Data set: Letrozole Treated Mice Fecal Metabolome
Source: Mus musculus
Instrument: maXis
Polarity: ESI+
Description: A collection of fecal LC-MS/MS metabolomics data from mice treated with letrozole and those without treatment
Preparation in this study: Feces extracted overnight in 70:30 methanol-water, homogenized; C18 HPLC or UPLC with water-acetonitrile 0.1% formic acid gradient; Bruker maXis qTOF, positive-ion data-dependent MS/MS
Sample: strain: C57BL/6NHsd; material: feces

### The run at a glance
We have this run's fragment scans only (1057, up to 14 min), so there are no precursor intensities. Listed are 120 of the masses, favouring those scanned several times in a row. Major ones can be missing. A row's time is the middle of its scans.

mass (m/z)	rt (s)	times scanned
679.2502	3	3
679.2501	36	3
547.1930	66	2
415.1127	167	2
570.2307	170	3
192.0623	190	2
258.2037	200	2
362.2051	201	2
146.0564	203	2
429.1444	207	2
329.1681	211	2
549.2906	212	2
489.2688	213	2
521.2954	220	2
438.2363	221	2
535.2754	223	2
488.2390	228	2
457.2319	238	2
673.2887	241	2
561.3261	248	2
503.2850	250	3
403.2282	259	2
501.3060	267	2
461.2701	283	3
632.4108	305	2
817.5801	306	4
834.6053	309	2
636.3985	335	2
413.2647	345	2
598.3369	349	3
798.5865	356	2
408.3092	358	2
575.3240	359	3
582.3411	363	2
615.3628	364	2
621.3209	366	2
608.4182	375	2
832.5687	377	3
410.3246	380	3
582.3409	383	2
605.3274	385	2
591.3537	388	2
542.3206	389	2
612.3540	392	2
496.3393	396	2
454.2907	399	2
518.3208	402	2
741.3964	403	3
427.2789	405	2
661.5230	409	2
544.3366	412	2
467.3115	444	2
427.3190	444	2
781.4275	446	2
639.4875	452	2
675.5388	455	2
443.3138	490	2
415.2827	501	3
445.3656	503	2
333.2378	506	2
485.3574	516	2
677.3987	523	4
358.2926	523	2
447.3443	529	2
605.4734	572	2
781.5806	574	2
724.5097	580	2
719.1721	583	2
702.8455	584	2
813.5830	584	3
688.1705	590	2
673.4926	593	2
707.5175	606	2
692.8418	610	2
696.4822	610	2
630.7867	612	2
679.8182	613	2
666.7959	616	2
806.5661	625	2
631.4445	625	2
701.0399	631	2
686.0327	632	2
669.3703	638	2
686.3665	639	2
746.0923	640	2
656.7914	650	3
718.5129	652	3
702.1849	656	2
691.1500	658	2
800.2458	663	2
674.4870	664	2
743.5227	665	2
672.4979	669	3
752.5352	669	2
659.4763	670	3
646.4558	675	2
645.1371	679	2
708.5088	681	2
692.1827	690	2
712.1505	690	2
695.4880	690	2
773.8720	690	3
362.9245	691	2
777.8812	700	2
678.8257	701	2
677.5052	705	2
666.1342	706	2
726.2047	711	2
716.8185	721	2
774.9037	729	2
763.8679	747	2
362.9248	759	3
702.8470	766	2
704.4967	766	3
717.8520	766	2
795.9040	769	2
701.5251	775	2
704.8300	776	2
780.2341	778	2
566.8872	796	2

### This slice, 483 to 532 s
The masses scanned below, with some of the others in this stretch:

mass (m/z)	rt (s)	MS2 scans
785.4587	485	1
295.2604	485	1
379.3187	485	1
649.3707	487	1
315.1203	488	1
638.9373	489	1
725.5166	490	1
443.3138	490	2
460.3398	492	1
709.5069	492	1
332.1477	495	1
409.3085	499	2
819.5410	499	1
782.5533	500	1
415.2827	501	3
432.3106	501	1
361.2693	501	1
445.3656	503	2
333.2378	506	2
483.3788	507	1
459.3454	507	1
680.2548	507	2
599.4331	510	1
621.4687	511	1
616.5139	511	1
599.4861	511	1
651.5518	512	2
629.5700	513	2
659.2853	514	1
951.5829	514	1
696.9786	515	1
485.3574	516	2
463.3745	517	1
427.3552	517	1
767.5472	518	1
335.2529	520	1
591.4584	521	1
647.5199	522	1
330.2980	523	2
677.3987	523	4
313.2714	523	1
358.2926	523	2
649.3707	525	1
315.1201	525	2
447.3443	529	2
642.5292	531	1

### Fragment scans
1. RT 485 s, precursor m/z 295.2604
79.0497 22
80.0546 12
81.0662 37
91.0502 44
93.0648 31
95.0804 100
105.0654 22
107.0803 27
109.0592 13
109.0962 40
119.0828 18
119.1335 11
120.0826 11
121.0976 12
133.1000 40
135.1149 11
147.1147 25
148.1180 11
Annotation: By mass alone: 135.1149 C10H15+. Formula: undetermined. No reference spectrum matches.

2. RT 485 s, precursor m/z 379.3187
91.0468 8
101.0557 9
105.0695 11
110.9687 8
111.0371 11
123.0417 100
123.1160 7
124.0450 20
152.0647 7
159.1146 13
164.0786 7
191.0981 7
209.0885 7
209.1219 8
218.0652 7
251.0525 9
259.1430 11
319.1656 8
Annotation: Tentative composition C24H43O3+. Estimated probability 0.53.
Assigned peaks:
- 159.1146 = C12H15+
- 123.1160 = C9H15+
- 123.0417 = C7H7O2+
- 105.0695 = C8H9+

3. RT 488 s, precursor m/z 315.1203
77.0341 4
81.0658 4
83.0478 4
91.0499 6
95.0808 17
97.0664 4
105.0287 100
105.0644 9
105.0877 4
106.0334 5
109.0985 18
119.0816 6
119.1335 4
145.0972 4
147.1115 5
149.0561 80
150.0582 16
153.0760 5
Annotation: Tentative composition C18H19O5+. A better scan would help confirm this. Some main peaks are unassigned, so the spectrum may be mixed.

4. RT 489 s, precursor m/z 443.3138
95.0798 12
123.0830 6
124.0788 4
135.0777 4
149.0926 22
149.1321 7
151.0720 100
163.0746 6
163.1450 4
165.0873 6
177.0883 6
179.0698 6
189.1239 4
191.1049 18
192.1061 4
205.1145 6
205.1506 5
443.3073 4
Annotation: Tentative composition C28H43O4+. A better scan would help confirm this. Some main peaks are unassigned, so the spectrum may be mixed.

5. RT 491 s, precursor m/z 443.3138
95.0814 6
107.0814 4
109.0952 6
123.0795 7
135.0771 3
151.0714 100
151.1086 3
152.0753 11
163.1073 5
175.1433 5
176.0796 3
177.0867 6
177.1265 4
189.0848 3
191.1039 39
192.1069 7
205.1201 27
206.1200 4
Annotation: Tentative composition C28H43O4+. A better scan would help confirm this. Some main peaks are unassigned, so the spectrum may be mixed.

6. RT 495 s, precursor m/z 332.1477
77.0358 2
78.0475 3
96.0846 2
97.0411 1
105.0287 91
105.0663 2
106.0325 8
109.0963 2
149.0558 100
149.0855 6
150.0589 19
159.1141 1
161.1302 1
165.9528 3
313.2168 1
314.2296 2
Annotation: Tentative composition C18H22NO5+. This ion alone may not settle the call. Some main peaks are unassigned, so the spectrum may be mixed.

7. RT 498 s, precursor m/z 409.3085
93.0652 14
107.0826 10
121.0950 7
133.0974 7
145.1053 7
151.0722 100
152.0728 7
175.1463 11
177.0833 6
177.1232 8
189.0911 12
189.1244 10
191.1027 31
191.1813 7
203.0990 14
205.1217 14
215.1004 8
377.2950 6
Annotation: Tentative composition C28H41O2+. A better scan would help confirm this. Some main peaks are unassigned, so the spectrum may be mixed.

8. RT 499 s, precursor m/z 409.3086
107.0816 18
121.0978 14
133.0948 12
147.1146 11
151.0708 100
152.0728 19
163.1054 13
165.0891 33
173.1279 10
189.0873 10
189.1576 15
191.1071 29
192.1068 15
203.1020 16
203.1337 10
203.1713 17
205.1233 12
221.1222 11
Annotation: Tentative composition C28H41O2+. Some main peaks are unassigned, so the spectrum may be mixed.

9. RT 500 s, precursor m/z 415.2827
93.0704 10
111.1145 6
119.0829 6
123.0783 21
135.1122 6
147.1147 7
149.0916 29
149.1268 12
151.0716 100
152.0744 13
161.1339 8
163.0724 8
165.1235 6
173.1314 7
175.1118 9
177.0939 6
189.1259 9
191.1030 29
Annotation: The ion is C26H39O4+. Some main peaks are unassigned, so the spectrum may be mixed.

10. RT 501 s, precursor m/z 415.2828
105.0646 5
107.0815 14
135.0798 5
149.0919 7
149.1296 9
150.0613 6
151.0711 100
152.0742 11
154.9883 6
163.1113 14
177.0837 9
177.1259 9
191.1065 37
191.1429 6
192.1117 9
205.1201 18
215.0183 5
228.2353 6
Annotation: Tentative composition C26H39O4+. Some main peaks are unassigned, so the spectrum may be mixed.

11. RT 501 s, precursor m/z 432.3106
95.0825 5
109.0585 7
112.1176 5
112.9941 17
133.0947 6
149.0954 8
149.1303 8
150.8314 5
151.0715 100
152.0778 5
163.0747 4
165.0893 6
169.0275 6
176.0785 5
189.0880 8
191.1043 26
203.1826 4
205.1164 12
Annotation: The ion is C26H42NO4+. Some main peaks are unassigned, so the spectrum may be mixed.

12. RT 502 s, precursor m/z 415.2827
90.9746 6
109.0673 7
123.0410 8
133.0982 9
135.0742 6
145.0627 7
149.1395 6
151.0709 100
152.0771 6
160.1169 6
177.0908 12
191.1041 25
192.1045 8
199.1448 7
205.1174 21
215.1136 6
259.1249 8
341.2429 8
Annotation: Tentative composition C26H39O4+. Some main peaks are unassigned, so the spectrum may be mixed.

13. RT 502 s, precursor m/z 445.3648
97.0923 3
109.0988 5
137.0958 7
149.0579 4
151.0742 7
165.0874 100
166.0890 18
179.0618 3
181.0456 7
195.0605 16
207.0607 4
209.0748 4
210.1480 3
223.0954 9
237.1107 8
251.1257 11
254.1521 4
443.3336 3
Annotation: Tentative composition C29H49O3+. A better scan would help confirm this. Some main peaks are unassigned, so the spectrum may be mixed.

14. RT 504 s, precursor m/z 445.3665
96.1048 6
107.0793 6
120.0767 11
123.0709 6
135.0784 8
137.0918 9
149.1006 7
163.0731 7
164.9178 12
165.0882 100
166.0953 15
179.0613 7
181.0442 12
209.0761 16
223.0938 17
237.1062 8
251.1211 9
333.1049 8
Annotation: Tentative composition C29H49O3+. Estimated probability 0.86.
Assigned peaks:
- 165.0882 = C10H13O2+
- 163.0731 = C10H11O2+
- 135.0784 = C9H11O+

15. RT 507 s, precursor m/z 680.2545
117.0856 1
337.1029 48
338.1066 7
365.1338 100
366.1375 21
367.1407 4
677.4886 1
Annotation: Tentative formulas, best first: C32H42NO15+, score 0.24. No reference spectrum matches.

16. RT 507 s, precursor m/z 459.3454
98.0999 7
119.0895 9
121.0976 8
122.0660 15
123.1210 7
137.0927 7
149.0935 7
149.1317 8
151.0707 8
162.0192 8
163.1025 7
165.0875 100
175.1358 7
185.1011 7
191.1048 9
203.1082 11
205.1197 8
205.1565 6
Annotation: The ion is C29H47O4+. Some main peaks are unassigned, so the spectrum may be mixed.

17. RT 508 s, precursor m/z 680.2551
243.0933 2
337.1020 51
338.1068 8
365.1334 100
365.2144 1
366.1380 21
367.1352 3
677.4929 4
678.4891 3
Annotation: Tentative formulas, best first: C32H42NO15+, score 0.17. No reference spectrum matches.

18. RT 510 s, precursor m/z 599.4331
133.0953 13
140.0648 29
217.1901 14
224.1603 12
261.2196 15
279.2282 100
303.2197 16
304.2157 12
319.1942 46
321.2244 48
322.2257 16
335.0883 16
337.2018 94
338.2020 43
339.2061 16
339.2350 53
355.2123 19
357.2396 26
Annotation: By mass alone: 133.0953 C5H13N2O2+. Formula: undetermined. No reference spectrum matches.

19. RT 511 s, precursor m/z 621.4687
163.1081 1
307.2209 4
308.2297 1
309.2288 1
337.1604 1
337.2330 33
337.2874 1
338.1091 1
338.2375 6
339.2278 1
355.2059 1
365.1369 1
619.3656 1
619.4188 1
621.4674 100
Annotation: Tentative composition C35H66NaO7+.
Assigned peaks:
- 621.4674 = C35H66NaO7+ (precursor)
- 307.2209 = C17H32NaO3+

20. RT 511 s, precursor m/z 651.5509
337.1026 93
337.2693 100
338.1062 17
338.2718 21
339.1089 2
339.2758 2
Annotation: Tentative composition C38H76NaO6+. This ion alone may not settle the call.

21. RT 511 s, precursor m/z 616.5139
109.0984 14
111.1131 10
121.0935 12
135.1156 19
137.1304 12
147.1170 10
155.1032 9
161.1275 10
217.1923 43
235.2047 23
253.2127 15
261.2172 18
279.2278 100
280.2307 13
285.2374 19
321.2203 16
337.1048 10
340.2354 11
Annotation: Tentative composition C35H70NO7+.
Assigned peaks:
- 285.2374 = C17H33O3+
- 279.2278 = C18H31O2+
- 261.2172 = C18H29O+
- 253.2127 = C16H29O2+
- 217.1923 = C16H25+
- 137.1304 = C10H17+
- 135.1156 = C10H15+

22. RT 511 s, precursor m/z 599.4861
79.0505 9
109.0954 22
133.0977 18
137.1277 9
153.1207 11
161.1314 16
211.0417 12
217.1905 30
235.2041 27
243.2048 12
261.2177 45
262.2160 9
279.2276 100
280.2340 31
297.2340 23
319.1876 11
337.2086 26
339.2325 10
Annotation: Tentative composition C35H67O7+.
Assigned peaks:
- 339.2325 = C16H35O7+
- 319.1876 = C19H27O4+
- 279.2276 = C18H31O2+
- 261.2177 = C18H29O+
- 235.2041 = C16H27O+
- 161.1314 = C12H17+

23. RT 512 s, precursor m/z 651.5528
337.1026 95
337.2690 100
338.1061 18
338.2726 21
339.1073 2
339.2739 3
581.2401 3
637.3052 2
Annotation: The ion is C38H76NaO6+. This ion alone may not settle the call.

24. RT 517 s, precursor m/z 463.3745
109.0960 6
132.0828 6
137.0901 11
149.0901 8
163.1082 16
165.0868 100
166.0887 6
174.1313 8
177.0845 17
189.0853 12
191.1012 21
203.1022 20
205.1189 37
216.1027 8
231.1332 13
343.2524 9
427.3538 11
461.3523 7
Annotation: Tentative composition C29H51O4+. Some main peaks are unassigned, so the spectrum may be mixed.

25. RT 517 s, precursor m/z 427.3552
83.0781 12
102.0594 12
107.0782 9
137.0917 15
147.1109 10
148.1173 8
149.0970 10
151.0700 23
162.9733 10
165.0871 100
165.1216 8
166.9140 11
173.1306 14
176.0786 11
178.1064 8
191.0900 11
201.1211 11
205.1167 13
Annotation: Tentative composition C29H47O2+. Some main peaks are unassigned, so the spectrum may be mixed.

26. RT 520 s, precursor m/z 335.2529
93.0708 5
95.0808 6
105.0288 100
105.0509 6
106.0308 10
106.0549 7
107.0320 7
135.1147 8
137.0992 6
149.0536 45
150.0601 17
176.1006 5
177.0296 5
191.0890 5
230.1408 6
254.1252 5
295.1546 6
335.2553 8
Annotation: By mass alone: 135.1147 C10H15+, 107.0320 C3H7O4+. Formula: undetermined. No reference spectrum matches.

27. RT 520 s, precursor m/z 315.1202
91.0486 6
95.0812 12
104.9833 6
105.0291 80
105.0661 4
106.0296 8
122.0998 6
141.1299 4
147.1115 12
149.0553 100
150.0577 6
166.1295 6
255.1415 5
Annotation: Likely formula C16H20O5 ([M+Na]+, ion C16H20NaO5+). A better scan would help confirm this. Estimated probability 0.74.
Assigned peaks:
- 149.0553 = C7H10NaO2+
- 105.0291 = C5H6NaO+
Ranked candidates for C16H20O5 [M+Na]+:
- 2-[2-(2-prop-2-ynoxyethoxy)ethoxy]ethyl benzoate, C#CCOCCOCCOCCOC(=O)c1ccccc1: 0.31
- none of these: 0.69

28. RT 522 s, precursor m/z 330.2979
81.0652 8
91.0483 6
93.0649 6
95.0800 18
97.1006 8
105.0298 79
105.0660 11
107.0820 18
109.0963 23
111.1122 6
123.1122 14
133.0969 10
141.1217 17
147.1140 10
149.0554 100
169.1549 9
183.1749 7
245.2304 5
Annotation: Tentative composition C19H40NO3+. This spectrum alone may not be enough to confirm it. Some main peaks are unassigned, so the spectrum may be mixed.

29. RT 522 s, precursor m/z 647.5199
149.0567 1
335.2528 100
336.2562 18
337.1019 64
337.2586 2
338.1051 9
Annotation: The ion is C38H72NaO6+. Estimated probability 0.94.

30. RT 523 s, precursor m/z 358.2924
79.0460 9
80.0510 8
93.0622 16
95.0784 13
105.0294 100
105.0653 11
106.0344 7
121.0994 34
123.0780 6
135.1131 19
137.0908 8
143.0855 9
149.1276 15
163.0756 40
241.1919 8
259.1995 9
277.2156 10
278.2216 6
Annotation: By mass alone: 121.0994 C9H13+. Formula: undetermined. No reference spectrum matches.

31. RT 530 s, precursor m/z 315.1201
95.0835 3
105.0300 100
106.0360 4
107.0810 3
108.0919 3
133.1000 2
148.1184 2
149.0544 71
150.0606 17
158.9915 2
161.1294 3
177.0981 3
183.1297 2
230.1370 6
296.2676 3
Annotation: Likely formula C16H20O5 ([M+Na]+, ion C16H20NaO5+). A better scan would help confirm this. Estimated probability 0.71.
Assigned peaks:
- 105.0300 = C5H6NaO+
Ranked candidates for C16H20O5 [M+Na]+:
- 2-[2-(2-prop-2-ynoxyethoxy)ethoxy]ethyl benzoate, C#CCOCCOCCOCCOC(=O)c1ccccc1: 0.31
- none of these: 0.69

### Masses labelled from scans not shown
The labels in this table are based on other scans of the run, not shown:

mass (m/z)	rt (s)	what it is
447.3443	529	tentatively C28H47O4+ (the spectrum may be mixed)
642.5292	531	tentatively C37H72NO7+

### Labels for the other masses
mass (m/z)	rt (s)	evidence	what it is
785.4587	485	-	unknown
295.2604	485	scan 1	unknown
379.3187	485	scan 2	tentatively C24H43O3+
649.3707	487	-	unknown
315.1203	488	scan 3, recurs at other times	tentatively C18H19O5+ (the spectrum may be mixed) (perhaps background, or a peak's tail)
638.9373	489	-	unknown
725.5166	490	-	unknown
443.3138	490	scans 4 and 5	tentatively C28H43O4+ (the spectrum may be mixed)
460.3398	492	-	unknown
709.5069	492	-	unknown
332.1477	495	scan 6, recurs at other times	tentatively C18H22NO5+ (the spectrum may be mixed) (perhaps background, or a peak's tail)
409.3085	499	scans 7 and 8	tentatively C28H41O2+ (the spectrum may be mixed)
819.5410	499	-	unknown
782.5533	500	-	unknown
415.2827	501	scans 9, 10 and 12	probably C26H39O4+ (the spectrum may be mixed)
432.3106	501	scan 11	probably C26H42NO4+ (the spectrum may be mixed)
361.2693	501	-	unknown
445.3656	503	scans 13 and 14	tentatively C29H49O3+ (the spectrum may be mixed)
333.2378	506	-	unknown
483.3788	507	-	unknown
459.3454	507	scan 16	probably C29H47O4+ (the spectrum may be mixed)
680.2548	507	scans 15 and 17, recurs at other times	unknown (perhaps background, or a peak's tail)
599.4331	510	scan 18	unknown
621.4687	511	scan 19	tentatively C35H66NaO7+
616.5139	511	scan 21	tentatively C35H70NO7+
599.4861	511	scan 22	tentatively C35H67O7+
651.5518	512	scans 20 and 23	tentatively C38H76NaO6+
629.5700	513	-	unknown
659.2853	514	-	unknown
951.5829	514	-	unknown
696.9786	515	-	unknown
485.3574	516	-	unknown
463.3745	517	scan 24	tentatively C29H51O4+ (the spectrum may be mixed)
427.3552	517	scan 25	tentatively C29H47O2+ (the spectrum may be mixed)
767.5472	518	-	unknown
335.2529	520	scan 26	unknown
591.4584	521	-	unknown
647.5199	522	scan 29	C38H72NaO6+
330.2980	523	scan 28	tentatively C19H40NO3+ (the spectrum may be mixed)
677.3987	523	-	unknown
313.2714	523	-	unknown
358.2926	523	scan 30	unknown
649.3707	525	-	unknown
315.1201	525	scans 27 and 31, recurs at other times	probably C16H20O5 [M+Na]+ (perhaps background, or a peak's tail)